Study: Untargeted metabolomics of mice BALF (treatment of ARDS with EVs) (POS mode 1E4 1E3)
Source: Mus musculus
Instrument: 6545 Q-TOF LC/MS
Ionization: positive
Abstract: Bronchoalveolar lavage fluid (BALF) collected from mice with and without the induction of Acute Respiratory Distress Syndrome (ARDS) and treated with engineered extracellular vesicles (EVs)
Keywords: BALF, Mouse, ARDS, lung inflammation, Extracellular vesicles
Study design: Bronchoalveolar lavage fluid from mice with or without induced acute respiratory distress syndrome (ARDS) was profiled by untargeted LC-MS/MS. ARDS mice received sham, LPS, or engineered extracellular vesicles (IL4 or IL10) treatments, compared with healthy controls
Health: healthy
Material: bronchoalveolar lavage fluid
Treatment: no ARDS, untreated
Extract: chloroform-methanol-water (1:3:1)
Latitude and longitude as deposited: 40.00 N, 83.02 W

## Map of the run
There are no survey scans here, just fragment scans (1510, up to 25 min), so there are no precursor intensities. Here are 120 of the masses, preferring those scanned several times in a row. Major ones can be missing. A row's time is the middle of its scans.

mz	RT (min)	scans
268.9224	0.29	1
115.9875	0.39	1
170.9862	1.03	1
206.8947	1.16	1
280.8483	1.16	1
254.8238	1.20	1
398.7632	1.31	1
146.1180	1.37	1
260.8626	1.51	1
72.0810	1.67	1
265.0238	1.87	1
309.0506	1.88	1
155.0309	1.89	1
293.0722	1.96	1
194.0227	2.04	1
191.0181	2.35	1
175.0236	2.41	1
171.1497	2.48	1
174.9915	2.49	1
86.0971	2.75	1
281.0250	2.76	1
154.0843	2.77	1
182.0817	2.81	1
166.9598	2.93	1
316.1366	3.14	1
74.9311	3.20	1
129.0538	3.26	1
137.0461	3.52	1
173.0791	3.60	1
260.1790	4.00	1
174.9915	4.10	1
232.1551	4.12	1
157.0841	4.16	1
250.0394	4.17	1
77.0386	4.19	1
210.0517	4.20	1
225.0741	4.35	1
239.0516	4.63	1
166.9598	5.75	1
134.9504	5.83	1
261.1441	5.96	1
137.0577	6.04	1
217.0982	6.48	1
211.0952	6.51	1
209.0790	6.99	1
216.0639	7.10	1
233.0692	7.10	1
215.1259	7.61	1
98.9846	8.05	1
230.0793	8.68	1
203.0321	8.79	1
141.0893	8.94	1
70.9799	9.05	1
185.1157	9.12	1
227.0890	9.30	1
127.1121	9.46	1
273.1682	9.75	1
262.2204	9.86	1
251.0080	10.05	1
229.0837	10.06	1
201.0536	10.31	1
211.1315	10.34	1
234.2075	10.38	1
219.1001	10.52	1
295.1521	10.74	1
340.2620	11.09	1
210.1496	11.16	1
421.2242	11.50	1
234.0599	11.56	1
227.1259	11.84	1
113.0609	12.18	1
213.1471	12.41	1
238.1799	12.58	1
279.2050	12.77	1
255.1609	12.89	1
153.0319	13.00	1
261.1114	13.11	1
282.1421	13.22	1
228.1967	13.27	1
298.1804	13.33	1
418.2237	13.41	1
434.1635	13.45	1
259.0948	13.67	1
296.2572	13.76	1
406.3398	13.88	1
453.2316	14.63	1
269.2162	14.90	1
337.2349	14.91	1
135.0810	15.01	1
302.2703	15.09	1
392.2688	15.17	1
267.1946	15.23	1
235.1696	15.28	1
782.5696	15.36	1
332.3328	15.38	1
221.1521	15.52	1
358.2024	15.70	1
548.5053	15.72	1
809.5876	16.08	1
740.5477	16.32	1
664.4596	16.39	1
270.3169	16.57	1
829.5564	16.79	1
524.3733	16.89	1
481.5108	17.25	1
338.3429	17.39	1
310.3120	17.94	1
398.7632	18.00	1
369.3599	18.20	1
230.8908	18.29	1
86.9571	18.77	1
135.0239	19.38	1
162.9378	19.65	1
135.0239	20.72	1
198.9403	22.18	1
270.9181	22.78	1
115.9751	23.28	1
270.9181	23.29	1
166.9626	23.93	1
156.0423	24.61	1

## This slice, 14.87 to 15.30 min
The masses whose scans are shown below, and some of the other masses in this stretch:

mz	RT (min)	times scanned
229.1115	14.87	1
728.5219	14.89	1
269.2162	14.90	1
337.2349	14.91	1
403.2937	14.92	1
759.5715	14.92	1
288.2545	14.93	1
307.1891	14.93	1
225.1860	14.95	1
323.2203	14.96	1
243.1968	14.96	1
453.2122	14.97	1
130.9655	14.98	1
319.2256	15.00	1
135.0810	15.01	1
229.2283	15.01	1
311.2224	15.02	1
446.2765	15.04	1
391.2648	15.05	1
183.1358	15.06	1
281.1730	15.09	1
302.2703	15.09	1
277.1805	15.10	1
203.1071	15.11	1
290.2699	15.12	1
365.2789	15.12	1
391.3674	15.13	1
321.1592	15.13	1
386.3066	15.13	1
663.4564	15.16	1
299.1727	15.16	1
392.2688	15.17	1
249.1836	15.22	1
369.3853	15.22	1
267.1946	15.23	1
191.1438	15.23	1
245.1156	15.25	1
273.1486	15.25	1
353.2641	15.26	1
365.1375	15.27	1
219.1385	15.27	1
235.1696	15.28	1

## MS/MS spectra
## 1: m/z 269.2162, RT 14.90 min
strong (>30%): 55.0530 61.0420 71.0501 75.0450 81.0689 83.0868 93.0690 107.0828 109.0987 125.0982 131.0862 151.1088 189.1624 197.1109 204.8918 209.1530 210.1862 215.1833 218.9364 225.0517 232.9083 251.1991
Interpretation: Mass differences fit 3 H2O to 215.1833.

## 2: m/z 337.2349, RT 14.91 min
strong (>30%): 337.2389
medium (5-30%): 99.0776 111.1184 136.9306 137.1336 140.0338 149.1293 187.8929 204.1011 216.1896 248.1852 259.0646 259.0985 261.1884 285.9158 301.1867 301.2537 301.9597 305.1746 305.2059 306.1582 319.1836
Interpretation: Unknown.

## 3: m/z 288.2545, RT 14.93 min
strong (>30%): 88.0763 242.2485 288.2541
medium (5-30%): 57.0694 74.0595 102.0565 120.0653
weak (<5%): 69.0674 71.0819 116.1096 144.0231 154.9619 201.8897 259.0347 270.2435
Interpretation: Likely formula C16H33NO3 ([M+H]+, ion C16H34NO3+). Class: Carboxylic acids and derivatives.
Ranked candidates for C16H33NO3 [M+H]+: 2-[dodecyl(2-hydroxyethyl)amino]acetic acid, CCCCCCCCCCCCN(CCO)CC(=O)O: 0.25; other: 0.75
Annotated peaks: m/z 288.2541 precursor; m/z 270.2435 C16H32NO2+ (H2O lost); m/z 242.2485 C15H32NO+ (CH2O2 lost); m/z 120.0653 C4H10NO3+; m/z 88.0763 C4H10NO+; m/z 74.0595 C3H8NO+; m/z 57.0694 C4H9+

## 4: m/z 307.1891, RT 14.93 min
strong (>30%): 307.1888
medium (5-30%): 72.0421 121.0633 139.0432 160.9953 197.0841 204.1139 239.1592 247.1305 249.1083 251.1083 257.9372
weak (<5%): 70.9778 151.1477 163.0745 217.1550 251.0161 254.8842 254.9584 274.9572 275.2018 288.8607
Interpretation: Not annotated.

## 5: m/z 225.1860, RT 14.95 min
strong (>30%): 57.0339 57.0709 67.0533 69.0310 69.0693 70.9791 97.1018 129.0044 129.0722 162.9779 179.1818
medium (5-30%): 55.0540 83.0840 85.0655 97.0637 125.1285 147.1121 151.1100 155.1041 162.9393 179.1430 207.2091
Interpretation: Ion formula probably C14H25O2+.

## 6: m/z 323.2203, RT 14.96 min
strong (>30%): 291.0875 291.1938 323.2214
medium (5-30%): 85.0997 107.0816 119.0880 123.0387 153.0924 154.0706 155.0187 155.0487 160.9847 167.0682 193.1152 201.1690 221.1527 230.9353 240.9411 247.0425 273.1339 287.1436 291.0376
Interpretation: Mass differences fit CH4O to 291.1938.

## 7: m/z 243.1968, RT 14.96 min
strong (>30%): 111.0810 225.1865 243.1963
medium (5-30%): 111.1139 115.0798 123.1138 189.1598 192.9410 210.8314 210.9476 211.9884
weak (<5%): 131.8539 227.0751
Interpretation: Ion formula probably C14H27O3+. This ion alone may not settle the call.

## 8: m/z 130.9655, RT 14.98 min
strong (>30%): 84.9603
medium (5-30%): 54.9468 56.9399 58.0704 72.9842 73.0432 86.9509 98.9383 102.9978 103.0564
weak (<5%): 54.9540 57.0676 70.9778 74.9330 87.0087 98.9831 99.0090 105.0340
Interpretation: Likely inorganic or metal-containing ion. This scan alone may not settle the call.

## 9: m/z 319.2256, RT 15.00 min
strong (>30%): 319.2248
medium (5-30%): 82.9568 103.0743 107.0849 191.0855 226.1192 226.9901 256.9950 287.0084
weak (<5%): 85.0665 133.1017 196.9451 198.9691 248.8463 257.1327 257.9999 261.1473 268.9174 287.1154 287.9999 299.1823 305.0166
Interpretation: Unknown.

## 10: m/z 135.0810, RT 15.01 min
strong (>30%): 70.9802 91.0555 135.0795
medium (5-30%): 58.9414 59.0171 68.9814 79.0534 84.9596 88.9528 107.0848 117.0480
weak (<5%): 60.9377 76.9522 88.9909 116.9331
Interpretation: Ion formula probably C9H11O+. Possibly formed in the source. Some main peaks are unassigned, so the spectrum may be mixed.

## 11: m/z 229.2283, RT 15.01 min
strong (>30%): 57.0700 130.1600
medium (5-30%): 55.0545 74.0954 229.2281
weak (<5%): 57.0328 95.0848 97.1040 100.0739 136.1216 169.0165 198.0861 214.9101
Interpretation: Likely formula C13H28N2O ([M+H]+, ion C13H29N2O+). This spectrum alone may not be enough to confirm it.
Ranked candidates for C13H28N2O [M+H]+: 1,1,3-tributylurea, CCCCNC(=O)N(CCCC)CCCC: 0.20; other: 0.80
Annotated peaks: m/z 229.2281 precursor; m/z 130.1600 C8H20N+ (C5H9NO lost); m/z 95.0848 C7H11+; m/z 57.0700 C4H9+; m/z 57.0328 C3H5O+; m/z 55.0545 C4H7+

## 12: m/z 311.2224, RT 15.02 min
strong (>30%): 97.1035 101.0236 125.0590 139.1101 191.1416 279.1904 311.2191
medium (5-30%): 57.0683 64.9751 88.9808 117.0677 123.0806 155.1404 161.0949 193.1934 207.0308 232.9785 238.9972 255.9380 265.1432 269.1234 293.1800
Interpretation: No confident match or formula.

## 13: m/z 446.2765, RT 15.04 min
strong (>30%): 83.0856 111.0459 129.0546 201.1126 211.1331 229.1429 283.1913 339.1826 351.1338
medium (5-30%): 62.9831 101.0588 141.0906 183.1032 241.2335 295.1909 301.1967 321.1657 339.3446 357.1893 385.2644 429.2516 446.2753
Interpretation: The ion is C22H40NO8+.
Annotated peaks: m/z 446.2753 precursor; m/z 357.1893 C18H29O7+ (C4H11NO lost); m/z 295.1909 C17H27O4+; m/z 283.1913 C16H27O4+; m/z 229.1429 C12H21O4+; m/z 211.1331 C12H19O3+; m/z 201.1126 C10H17O4+; m/z 141.0906 C8H13O2+; m/z 129.0546 C6H9O3+; m/z 101.0588 C5H9O2+; m/z 83.0856 C6H11+

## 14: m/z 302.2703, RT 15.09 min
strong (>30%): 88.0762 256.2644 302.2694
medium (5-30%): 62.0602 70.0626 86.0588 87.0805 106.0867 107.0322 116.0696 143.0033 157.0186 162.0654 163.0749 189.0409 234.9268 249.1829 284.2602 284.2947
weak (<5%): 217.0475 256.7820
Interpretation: Likely formula C17H35NO3 ([M+H]+, ion C17H36NO3+). Class: Carboxylic acids and derivatives.
Annotated peaks: m/z 302.2694 precursor; m/z 256.2644 C16H34NO+ (CH2O2 lost); m/z 106.0867 C4H12NO2+; m/z 88.0762 C4H10NO+; m/z 87.0805 C5H11O+; m/z 62.0602 C2H8NO+

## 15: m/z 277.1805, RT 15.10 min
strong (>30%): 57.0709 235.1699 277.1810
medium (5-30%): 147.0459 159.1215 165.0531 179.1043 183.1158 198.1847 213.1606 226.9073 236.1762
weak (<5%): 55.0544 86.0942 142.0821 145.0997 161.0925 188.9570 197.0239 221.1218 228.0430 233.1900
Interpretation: Ion formula probably C17H25O3+. This scan alone may not settle the call.
Annotated peaks: m/z 277.1810 precursor; m/z 235.1699 C15H23O2+ (C2H2O lost)

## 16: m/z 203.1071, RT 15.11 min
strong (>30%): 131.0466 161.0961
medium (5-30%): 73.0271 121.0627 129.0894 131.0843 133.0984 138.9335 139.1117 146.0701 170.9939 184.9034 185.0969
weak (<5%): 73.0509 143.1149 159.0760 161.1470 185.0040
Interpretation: Likely formula C13H14O2 ([M+H]+, ion C13H15O2+).

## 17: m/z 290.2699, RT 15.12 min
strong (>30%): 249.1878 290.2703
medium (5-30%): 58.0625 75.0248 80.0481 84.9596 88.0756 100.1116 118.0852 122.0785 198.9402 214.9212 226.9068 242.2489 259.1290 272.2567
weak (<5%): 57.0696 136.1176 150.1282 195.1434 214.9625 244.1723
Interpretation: Ion formula probably C16H36NO3+.

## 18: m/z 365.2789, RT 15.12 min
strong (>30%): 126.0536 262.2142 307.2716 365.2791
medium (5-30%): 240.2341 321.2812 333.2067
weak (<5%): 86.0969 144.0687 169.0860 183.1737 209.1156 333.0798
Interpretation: [M+Na]+ of C19H38N2O3: Lauramidopropyl betaine, CCCCCCCCCCCC(=O)NCCC[N+](C)(C)CC(=O)[O-], or an isomer much like it. Class: Carboxylic acids and derivatives.
Annotated peaks: m/z 365.2791 precursor; m/z 307.2716 C17H36N2NaO+ (C2H2O2 lost); m/z 262.2142 C15H29NNaO+; m/z 209.1156 C10H18NaO3+; m/z 183.1737 C12H23O+

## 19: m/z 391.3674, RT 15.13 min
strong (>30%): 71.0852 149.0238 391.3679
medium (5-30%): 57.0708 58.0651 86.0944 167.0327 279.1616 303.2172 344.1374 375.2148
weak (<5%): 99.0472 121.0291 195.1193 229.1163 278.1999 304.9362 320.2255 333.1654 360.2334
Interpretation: The ion is C23H48N2NaO+. This ion alone may not settle the call.

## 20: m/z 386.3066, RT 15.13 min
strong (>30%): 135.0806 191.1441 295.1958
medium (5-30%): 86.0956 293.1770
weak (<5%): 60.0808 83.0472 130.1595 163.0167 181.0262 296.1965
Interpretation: Tentatively 2,2'-Methylenebis(6-tert-butyl-4-ethylphenol), CCc1cc(Cc2cc(CC)cc(C(C)(C)C)c2O)c(O)c(C(C)(C)C)c1 (C25H36O2, [M+NH4]+). This scan alone may not settle the call.
Ranked candidates for C25H36O2 [M+NH4]+: 2,2'-Methylenebis(6-tert-butyl-4-ethylphenol), CCc1cc(Cc2cc(CC)cc(C(C)(C)C)c2O)c(O)c(C(C)(C)C)c1: 0.57; Cc1cc(C(C)(C)C)c(O)c(C)c1Cc1c(C)cc(C(C)(C)C)c(O)c1C: 0.15; other: 0.28
Annotated peaks: m/z 191.1441 C13H19O+; m/z 135.0806 C9H11O+

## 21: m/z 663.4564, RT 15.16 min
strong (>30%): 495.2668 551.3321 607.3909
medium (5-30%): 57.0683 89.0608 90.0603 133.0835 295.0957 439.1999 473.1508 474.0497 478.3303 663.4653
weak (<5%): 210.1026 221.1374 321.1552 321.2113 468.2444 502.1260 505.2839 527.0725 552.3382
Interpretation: Ion formula probably C42H64O4P+. This spectrum alone may not be enough to confirm it.

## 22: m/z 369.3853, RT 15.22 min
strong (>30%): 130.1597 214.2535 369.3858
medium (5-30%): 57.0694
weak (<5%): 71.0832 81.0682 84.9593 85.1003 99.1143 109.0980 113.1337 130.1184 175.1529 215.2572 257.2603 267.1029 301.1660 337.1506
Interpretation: The ion is C23H49N2O+. This scan alone may not settle the call.
Annotated peaks: m/z 369.3858 precursor; m/z 214.2535 C14H32N+; m/z 130.1597 C8H20N+; m/z 85.1003 C6H13+; m/z 57.0694 C4H9+

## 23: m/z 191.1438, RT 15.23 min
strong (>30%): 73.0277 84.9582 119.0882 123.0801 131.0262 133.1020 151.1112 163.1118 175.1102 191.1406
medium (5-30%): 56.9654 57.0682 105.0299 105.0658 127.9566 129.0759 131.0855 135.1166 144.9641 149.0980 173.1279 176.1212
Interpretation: Mass differences fit C2H4 to 163.1118, C5H8 to 123.0801.

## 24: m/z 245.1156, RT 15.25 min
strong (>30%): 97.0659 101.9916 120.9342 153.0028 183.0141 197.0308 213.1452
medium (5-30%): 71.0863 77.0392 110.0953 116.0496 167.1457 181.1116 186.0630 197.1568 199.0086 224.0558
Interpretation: Unknown.

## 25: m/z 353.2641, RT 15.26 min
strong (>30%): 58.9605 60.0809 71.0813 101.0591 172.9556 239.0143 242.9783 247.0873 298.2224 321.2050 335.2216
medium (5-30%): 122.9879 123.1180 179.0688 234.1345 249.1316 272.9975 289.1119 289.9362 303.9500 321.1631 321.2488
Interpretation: No annotation.

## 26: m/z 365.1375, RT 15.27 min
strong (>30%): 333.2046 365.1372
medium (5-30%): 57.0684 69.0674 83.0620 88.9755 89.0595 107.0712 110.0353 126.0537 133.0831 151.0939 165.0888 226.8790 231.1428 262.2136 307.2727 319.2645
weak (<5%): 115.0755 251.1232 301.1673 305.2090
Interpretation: Ion formula probably C20H22NaO5+. This ion alone may not settle the call.

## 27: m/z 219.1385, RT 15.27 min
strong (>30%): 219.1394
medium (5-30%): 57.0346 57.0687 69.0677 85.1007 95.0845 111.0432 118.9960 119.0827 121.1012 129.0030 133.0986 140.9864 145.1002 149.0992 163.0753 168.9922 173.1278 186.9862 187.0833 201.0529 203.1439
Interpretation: Ion formula probably C14H19O2+.

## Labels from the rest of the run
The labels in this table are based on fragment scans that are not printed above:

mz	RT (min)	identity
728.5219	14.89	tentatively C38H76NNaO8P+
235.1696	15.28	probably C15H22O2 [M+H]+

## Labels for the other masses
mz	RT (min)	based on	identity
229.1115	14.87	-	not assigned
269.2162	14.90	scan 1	not assigned
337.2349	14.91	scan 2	not assigned
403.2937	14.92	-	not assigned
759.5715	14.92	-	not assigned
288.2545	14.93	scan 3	probably C16H33NO3 [M+H]+
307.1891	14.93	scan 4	not assigned
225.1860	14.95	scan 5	tentatively C14H25O2+
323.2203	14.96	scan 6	not assigned
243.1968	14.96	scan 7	tentatively C14H27O3+
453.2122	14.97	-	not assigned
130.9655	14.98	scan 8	probably an inorganic or metal-containing ion
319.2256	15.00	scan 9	not assigned
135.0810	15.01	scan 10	tentatively C9H11O+ (the spectrum may be mixed)
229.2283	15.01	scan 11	probably C13H28N2O [M+H]+
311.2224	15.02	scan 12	not assigned
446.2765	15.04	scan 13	C22H40NO8+
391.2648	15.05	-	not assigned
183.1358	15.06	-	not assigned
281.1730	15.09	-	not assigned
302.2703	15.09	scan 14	probably C17H35NO3 [M+H]+
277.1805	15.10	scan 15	tentatively C17H25O3+
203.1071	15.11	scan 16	probably C13H14O2 [M+H]+
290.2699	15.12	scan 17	tentatively C16H36NO3+
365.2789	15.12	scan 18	Lauramidopropyl betaine or an isomer, C19H38N2O3 [M+Na]+, usually a lab contaminant
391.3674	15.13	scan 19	probably C23H48N2NaO+
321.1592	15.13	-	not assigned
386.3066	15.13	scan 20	tentatively 2,2'-Methylenebis(6-tert-butyl-4-ethylphenol), C25H36O2 [M+NH4]+, usually a lab contaminant
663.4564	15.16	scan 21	tentatively C42H64O4P+
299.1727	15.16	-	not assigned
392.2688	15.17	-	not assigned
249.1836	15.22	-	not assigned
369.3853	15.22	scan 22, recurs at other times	probably C23H49N2O+ (perhaps background, or a peak's tail)
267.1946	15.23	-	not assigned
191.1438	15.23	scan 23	not assigned
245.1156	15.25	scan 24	not assigned
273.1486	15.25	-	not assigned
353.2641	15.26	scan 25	not assigned
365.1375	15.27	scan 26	tentatively C20H22NaO5+
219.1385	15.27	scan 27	tentatively C14H19O2+